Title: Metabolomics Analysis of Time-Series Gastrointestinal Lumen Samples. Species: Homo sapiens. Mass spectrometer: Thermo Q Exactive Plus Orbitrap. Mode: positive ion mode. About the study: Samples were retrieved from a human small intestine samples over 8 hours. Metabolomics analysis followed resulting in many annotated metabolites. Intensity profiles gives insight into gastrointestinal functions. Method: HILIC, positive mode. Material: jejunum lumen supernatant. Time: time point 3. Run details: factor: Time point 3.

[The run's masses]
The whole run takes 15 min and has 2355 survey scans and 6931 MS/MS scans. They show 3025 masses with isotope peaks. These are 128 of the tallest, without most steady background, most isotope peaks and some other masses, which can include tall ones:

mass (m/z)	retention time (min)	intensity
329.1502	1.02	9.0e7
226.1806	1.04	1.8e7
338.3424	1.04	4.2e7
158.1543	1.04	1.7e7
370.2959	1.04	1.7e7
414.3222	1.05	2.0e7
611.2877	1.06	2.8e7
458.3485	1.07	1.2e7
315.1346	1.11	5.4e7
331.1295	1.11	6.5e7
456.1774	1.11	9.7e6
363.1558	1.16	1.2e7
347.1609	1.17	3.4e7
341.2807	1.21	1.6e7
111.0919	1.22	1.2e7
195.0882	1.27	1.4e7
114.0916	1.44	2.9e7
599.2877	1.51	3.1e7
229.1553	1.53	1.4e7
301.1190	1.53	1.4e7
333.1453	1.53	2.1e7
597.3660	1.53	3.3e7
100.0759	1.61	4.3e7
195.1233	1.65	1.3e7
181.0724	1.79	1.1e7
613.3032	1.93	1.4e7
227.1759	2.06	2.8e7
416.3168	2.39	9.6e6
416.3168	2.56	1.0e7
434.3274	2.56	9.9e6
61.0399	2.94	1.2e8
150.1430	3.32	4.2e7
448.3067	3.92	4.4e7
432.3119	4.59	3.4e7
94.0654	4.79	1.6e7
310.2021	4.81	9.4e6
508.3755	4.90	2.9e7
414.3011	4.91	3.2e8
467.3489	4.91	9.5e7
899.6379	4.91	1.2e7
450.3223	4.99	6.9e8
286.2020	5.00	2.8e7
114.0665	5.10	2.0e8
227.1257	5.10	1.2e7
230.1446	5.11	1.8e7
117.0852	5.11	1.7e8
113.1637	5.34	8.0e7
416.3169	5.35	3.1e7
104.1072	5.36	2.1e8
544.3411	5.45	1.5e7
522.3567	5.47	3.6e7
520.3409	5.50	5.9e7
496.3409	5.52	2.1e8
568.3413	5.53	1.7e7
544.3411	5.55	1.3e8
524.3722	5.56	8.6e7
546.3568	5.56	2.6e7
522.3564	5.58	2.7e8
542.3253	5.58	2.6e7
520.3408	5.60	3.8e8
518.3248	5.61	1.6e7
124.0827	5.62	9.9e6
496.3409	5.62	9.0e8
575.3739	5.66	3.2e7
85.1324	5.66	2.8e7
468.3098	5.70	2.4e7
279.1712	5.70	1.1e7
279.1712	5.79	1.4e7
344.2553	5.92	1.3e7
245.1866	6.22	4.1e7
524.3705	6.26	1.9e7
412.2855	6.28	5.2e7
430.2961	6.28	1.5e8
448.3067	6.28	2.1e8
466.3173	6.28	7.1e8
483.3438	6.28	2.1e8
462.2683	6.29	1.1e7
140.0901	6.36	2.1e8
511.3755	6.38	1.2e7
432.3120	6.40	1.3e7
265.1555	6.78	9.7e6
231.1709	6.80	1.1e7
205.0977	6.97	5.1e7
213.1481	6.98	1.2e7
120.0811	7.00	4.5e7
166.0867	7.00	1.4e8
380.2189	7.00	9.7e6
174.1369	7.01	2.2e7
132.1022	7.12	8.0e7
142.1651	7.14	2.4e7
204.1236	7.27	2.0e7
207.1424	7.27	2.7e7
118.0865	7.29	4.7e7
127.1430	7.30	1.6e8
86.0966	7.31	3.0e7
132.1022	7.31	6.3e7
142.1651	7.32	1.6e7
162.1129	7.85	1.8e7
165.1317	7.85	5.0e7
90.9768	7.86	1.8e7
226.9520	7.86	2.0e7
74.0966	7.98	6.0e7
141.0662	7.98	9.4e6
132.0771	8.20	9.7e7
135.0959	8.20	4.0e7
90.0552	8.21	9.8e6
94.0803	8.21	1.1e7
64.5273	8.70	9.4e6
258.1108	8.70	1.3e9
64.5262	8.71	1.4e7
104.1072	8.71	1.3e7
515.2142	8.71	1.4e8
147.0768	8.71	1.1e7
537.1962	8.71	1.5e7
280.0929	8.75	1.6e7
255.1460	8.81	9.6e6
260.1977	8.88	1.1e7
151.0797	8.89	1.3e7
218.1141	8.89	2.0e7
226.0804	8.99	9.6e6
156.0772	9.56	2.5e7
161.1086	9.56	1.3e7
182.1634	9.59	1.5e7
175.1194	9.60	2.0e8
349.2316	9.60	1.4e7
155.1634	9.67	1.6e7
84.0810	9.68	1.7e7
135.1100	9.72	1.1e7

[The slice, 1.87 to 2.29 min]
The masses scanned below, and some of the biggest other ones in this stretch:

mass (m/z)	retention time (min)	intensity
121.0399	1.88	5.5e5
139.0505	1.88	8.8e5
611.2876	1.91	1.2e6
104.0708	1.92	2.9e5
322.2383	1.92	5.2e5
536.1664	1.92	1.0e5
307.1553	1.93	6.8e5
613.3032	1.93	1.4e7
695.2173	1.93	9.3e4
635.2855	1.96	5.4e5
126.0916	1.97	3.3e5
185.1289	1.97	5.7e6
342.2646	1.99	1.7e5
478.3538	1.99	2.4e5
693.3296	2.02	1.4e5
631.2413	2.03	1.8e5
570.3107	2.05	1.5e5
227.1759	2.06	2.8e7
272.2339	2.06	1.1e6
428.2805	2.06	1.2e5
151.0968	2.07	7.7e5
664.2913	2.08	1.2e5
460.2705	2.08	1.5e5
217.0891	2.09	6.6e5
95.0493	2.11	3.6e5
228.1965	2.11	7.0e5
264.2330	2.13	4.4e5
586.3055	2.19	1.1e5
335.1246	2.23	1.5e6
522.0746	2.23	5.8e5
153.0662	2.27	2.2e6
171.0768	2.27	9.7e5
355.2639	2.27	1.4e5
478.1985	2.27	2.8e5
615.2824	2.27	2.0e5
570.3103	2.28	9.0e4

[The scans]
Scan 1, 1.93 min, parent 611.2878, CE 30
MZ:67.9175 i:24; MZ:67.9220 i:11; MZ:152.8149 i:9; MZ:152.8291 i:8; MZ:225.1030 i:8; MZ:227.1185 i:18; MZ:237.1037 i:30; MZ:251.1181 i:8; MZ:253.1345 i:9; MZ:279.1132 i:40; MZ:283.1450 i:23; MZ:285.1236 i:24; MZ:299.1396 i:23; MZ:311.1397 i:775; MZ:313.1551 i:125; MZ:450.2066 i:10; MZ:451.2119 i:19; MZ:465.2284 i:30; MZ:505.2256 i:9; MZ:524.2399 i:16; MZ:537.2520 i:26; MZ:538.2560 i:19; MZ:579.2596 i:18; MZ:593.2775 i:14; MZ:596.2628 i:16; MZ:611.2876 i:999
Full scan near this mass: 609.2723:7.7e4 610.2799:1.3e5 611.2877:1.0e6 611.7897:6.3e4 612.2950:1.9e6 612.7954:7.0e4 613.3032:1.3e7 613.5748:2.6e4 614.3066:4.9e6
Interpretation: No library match. Formula: undetermined.

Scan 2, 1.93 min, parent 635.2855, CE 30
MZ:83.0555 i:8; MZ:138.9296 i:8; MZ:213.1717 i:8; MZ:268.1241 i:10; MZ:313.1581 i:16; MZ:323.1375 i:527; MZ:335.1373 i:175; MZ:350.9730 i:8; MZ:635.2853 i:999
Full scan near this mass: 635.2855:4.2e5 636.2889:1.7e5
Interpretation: Likely formula C35H40N4O6 ([M+Na]+, ion C35H40N4NaO6+). Likely class: Tetrapyrroles and derivatives.
Assigned peaks:
- 323.1375: C17H20N2NaO3+
- 335.1373: C18H20N2NaO3+
- 635.2853: C35H40N4NaO6+ (precursor)
Ranked candidates for C35H40N4O6 [M+Na]+:
- 0.24 C=CC1=C(C)C(=Cc2[nH]c(Cc3[nH]c(C=C4NC(=O)C(C)=C4C=C)c(C)c3CCC(=O)OC)c(CCC(=O)OC)c2C)NC1=O
- 0.19 C=CC1=C(C)C(=O)NC1=Cc1[nH]c(Cc2[nH]c(C=C3NC(=O)C(C)=C3C=C)c(C)c2CCC(=O)OC)c(CCC(=O)OC)c1C
- 0.06 C=CC1=C(C)C(=O)NC1=Cc1[nH]c(Cc2[nH]c(C=C3NC(=O)C(C)=C3C=C)c(C)c2CC(C)C(=O)O)c(CC(C)C(=O)O)c1C
- 0.05 C=CC1=C(C)C(=Cc2[nH]c(Cc3[nH]c(C=C4NC(=O)C(C=C)=C4C)c(C)c3CCC(=O)OC)c(CCC(=O)OC)c2C)NC1=O
- 0.46 other

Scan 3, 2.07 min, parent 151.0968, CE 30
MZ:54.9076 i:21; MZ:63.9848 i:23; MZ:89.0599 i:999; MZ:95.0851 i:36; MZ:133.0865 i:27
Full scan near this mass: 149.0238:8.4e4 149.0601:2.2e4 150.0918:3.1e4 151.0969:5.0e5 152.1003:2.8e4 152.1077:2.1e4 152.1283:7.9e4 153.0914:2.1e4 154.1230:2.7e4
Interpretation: [M+H]+ of C6H14O4; a weak lead is Triethylene glycol, OCCOCCOCCO or something close to it. Likely class: Organooxygen compounds.
Assigned peaks:
- 89.0599: C4H9O2+ loss of C2H6O2
Ranked candidates for C6H14O4 [M+H]+:
- 0.46 Triethylene glycol, OCCOCCOCCO
- 0.54 other

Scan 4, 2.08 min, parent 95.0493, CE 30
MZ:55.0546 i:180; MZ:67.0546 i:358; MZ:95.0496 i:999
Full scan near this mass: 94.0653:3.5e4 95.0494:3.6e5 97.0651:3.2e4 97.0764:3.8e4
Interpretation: The ion is C6H7O+. This scan alone may not settle the call.
Assigned peaks:
- 67.0546: C5H7+ loss of CO
- 95.0496: C6H7O+ (precursor)

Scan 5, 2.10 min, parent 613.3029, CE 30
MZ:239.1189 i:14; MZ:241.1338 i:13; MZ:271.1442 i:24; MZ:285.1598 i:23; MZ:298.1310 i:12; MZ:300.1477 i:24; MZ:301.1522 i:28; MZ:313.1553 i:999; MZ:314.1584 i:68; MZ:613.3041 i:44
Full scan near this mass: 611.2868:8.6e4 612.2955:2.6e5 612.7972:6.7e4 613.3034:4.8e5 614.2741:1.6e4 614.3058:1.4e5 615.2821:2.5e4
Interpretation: Appears at about the same time as scan 2, and together they fit one molecule, C35H40N4O6, as [M+Na]+ there and [M+H]+ here. [M+H]+ of C35H40N4O6; a weak lead is C=CC1=C(C)C(=Cc2[nH]c(Cc3[nH]c(C=C4NC(=O)C(C=C)=C4C)c(C)c3CCC(=O)OC)c(CCC(=O)OC)c2C)NC1=O or something close to it. Likely class: Tetrapyrroles and derivatives.
Assigned peaks:
- 313.1553: C18H21N2O3+
- 613.3041: C35H41N4O6+ (precursor)

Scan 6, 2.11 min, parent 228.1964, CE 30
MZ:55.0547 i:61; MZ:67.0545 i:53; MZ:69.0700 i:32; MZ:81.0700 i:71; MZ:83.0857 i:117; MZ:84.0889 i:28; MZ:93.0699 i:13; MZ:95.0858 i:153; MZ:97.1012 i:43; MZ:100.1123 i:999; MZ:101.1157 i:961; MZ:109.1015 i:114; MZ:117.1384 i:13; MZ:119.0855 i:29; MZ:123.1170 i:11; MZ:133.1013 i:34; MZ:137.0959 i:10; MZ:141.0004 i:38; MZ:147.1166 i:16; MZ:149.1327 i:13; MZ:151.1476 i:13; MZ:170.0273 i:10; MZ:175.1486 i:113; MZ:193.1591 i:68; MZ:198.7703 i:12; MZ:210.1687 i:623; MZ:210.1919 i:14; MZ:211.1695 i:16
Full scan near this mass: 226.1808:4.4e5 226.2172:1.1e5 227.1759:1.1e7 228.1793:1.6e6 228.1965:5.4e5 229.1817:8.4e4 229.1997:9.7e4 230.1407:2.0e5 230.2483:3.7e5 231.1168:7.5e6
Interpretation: [M+H]+ of C13H25NO2; a weak lead is 13-aminotridec-8-enoic acid, NCCCCC=CCCCCCCC(=O)O or something close to it. The spectrum may be mixed.

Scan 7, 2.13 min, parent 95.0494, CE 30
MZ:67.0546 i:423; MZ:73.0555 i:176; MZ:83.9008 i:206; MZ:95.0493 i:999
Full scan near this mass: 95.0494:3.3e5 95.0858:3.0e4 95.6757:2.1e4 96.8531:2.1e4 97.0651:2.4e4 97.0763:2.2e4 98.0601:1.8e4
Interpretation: Best ion formula, uncertain: C6H7O+.
Assigned peaks:
- 67.0546: C5H7+ loss of CO
- 95.0493: C6H7O+ (precursor)

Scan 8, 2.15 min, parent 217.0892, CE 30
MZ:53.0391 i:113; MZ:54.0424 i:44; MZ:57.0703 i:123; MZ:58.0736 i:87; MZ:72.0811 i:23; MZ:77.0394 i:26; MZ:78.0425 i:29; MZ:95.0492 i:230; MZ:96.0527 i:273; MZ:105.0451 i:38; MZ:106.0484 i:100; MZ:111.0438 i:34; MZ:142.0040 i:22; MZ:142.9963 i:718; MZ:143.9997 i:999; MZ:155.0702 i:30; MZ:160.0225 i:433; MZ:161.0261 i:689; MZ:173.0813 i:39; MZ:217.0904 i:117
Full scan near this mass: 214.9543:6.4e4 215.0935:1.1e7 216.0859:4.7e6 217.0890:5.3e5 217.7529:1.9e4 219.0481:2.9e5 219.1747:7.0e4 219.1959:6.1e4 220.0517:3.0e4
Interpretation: Likely magnesium adduct ion: MgC4H16N3O4Na+.

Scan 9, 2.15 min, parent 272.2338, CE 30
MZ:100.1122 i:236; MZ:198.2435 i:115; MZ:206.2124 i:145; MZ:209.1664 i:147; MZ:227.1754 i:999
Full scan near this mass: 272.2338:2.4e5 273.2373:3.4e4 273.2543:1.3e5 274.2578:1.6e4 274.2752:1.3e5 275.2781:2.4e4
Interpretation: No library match. Formula candidates: C14H30N3O2+ 0.55. The first would be C14H29N3O2 as [M+H]+. If C14H30N3O2+: assigned product ions: 227.1754 C12H23N2O2+, 100.1122 C6H14N+. Precursor loses C2H7N to 227.1754.

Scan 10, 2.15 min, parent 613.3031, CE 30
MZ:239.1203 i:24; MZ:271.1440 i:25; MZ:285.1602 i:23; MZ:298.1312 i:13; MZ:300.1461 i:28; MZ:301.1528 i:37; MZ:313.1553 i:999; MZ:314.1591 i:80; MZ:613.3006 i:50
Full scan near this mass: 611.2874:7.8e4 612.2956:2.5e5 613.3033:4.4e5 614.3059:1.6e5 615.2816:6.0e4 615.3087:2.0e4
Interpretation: This mass peaks at the same time as that of scan 2, and the two masses fit one molecule, C35H40N4O6, as [M+Na]+ there and [M+H]+ here. [M+H]+ of C35H40N4O6; a weak lead is C=CC1=C(C)C(=Cc2[nH]c(Cc3[nH]c(C=C4NC(=O)C(C=C)=C4C)c(C)c3CCC(=O)OC)c(CCC(=O)OC)c2C)NC1=O or something close to it. Likely class: Tetrapyrroles and derivatives.
Assigned peaks:
- 313.1553: C18H21N2O3+
- 613.3006: C35H41N4O6+ (precursor)

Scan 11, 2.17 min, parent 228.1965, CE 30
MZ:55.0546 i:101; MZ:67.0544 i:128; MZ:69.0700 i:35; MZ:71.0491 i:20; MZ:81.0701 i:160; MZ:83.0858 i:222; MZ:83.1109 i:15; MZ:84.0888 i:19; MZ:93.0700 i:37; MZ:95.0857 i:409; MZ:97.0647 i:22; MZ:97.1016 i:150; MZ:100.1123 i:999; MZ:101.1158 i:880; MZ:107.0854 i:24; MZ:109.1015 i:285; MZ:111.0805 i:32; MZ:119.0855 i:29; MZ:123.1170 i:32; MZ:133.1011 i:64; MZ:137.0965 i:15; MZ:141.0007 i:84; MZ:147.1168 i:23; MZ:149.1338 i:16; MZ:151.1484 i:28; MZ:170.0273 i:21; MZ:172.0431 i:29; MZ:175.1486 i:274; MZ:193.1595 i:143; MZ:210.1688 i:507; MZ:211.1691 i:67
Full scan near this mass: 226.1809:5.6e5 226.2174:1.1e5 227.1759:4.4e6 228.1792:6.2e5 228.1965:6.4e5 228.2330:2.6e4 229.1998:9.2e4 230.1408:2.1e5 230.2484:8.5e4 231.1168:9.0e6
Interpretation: [M+H]+ of C13H25NO2; a weak lead is 13-aminotridec-8-enoic acid, NCCCCC=CCCCCCCC(=O)O or something close to it. The spectrum may be mixed.
Assigned peaks:
- 55.0546: C4H7+ loss of C9H19NO2
- 67.0544: C5H7+ loss of C8H19NO2
- 81.0701: C6H9+ loss of C7H17NO2
- 83.0858: C6H11+ loss of C7H15NO2
- 95.0857: C7H11+ loss of C6H15NO2
- 97.1016: C7H13+ loss of C6H13NO2
- 100.1123: C6H14N+ loss of C7H12O2
- 109.1015: C8H13+ loss of C5H13NO2
- 133.1011: C10H13+
- 175.1486: C13H19+ loss of 2 H2O + NH3
- 193.1595: C13H21O+ loss of H2O + NH3
- 211.1691: C13H23O2+ loss of NH3

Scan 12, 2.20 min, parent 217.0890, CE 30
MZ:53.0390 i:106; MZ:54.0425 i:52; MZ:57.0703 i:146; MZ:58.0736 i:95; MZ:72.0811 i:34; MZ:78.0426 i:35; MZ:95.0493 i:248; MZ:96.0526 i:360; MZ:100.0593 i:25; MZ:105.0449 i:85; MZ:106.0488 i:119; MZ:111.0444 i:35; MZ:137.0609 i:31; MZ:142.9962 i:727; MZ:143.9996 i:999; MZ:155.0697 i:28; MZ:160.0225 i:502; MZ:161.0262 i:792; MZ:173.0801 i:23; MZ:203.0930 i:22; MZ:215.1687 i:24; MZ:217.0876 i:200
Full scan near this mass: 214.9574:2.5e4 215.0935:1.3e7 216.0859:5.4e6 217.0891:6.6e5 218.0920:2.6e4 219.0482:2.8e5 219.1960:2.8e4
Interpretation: Likely magnesium adduct ion: MgC4H16N3O4Na+.

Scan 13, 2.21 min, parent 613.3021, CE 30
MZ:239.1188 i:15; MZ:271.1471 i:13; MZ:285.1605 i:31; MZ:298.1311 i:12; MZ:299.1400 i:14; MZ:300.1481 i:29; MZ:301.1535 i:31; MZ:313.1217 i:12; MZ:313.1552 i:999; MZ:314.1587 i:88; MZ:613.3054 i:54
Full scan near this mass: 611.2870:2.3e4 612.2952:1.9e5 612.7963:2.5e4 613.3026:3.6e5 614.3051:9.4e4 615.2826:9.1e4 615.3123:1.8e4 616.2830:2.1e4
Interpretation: This mass peaks at the same time as that of scan 2, and together they fit one molecule, C35H40N4O6, as [M+Na]+ there and [M+H]+ here. [M+H]+ of C35H40N4O6; a weak lead is C=CC1=C(C)C(=Cc2[nH]c(Cc3[nH]c(C=C4NC(=O)C(C=C)=C4C)c(C)c3CCC(=O)OC)c(CCC(=O)OC)c2C)NC1=O or something close to it. Likely class: Tetrapyrroles and derivatives.
Assigned peaks:
- 313.1552: C18H21N2O3+
- 613.3054: C35H41N4O6+ (precursor)

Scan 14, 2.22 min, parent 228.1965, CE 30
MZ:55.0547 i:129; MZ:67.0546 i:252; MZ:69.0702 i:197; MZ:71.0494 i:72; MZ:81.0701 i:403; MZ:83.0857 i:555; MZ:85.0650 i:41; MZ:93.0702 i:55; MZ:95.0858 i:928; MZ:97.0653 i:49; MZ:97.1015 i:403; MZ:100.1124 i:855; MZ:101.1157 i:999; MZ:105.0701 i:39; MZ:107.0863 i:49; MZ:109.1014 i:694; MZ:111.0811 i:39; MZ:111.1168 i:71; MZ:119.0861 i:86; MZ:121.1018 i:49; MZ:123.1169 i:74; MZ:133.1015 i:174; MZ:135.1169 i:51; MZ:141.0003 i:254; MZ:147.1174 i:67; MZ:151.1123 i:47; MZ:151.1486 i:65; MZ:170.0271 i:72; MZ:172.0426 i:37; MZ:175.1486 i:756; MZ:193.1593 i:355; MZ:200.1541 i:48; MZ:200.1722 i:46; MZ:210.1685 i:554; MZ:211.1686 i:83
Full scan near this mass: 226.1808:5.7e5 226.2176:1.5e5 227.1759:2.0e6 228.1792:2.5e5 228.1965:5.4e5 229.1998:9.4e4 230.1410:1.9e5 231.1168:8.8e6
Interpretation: Likely formula C13H25NO2 ([M+H]+, ion C13H26NO2+).
Assigned peaks:
- 55.0547: C4H7+ loss of C9H19NO2
- 67.0546: C5H7+ loss of C8H19NO2
- 69.0702: C5H9+ loss of C8H17NO2
- 71.0494: C4H7O+ loss of C9H19NO
- 81.0701: C6H9+ loss of C7H17NO2
- 83.0857: C6H11+ loss of C7H15NO2
- 85.0650: C5H9O+ loss of C8H17NO
- 93.0702: C7H9+
- 95.0858: C7H11+ loss of C6H15NO2
- 97.0653: C6H9O+ loss of C7H17NO
- 97.1015: C7H13+ loss of C6H13NO2
- 100.1124: C6H14N+ loss of C7H12O2
- 107.0863: C8H11+
- 109.1014: C8H13+ loss of C5H13NO2
- 111.1168: C8H15+ loss of C5H11NO2
- 119.0861: C9H11+
- 121.1018: C9H13+
- 123.1169: C9H15+ loss of C4H11NO2
- 133.1015: C10H13+
- 135.1169: C10H15+
- 147.1174: C11H15+
- 151.1123: C10H15O+
- 151.1486: C11H19+ loss of C2H7NO2
- 175.1486: C13H19+ loss of 2 H2O + NH3
- 193.1593: C13H21O+ loss of H2O + NH3
Ranked candidates for C13H25NO2 [M+H]+:
- 0.42 13-aminotridec-8-enoic acid, NCCCCC=CCCCCCCC(=O)O
- 0.58 other

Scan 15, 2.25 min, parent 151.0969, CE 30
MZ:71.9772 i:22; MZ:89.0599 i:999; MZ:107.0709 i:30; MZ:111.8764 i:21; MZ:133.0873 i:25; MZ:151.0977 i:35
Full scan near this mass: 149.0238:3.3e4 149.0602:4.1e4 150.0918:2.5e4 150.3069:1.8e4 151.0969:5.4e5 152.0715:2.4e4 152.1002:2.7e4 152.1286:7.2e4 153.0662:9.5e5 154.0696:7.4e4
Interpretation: Likely Triethylene glycol, OCCOCCOCCO (C6H14O4, [M+H]+). Likely class: Organooxygen compounds.
Assigned peaks:
- 89.0599: C4H9O2+ (*CCOCCO)
- 151.0977: C6H15O4+ (precursor)
Ranked candidates for C6H14O4 [M+H]+:
- 0.81 Triethylene glycol, OCCOCCOCCO
- 0.19 other

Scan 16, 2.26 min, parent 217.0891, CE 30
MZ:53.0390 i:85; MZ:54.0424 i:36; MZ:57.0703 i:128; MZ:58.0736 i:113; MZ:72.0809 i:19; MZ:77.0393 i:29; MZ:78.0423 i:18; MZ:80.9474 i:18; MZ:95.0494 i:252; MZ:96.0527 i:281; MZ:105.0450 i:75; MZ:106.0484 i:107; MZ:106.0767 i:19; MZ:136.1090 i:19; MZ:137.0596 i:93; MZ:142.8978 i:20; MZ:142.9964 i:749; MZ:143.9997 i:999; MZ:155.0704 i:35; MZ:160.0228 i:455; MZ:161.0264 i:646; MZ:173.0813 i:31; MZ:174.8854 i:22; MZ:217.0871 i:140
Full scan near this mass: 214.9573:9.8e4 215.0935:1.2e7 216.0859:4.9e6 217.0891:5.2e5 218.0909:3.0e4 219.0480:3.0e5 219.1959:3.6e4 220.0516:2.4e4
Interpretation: Likely magnesium adduct ion: MgC4H16N3O4Na+.

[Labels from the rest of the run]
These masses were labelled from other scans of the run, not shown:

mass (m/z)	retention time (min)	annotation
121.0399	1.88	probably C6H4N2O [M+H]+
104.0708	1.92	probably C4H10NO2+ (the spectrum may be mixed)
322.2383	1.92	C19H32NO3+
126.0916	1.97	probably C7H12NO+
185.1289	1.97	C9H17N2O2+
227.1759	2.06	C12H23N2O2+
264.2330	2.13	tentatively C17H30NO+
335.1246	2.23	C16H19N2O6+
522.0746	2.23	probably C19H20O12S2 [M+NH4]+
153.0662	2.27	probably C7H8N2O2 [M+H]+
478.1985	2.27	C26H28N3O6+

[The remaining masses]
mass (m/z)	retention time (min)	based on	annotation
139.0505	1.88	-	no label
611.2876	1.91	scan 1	no label
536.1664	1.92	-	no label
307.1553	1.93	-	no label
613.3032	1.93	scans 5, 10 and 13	tentatively C=CC1=C(C)C(=Cc2[nH]c(Cc3[nH]c(C=C4NC(=O)C(C=C)=C4C)c(C)c3CCC(=O)OC)c(CCC(=O)OC)c2C)NC1=O or an isomer, C35H40N4O6 [M+H]+
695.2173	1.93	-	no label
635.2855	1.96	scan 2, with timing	probably [M+Na]+ of the molecule that gives 613.3032 (C35H40N4O6)
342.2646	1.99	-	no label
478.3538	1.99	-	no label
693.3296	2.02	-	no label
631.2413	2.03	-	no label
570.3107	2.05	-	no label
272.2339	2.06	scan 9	no label
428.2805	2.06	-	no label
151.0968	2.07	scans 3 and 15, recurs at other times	likely Triethylene glycol, C6H14O4 [M+H]+, usually a lab contaminant (perhaps background, or a peak's tail)
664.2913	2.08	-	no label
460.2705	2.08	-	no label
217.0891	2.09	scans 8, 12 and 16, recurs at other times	probably a magnesium adduct ion (perhaps background, or a peak's tail)
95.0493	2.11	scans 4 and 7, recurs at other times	probably C6H7O+ (perhaps background, or a peak's tail)
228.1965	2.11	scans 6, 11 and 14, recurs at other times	tentatively 13-aminotridec-8-enoic acid or an isomer, C13H25NO2 [M+H]+ (the spectrum may be mixed) (perhaps background, or a peak's tail)
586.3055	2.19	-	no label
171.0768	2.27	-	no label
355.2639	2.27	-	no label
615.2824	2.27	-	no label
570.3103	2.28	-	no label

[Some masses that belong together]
- At 1.93 min, 2 masses probably come from one molecule, tentatively C=CC1=C(C)C(=Cc2[nH]c(Cc3[nH]c(C=C4NC(=O)C(C=C)=C4C)c(C)c3CCC(=O)OC)c(CCC(=O)OC)c2C)NC1=O or an isomer (C35H40N4O6): 613.3032 [M+H]+ and 635.2855 [M+Na]+.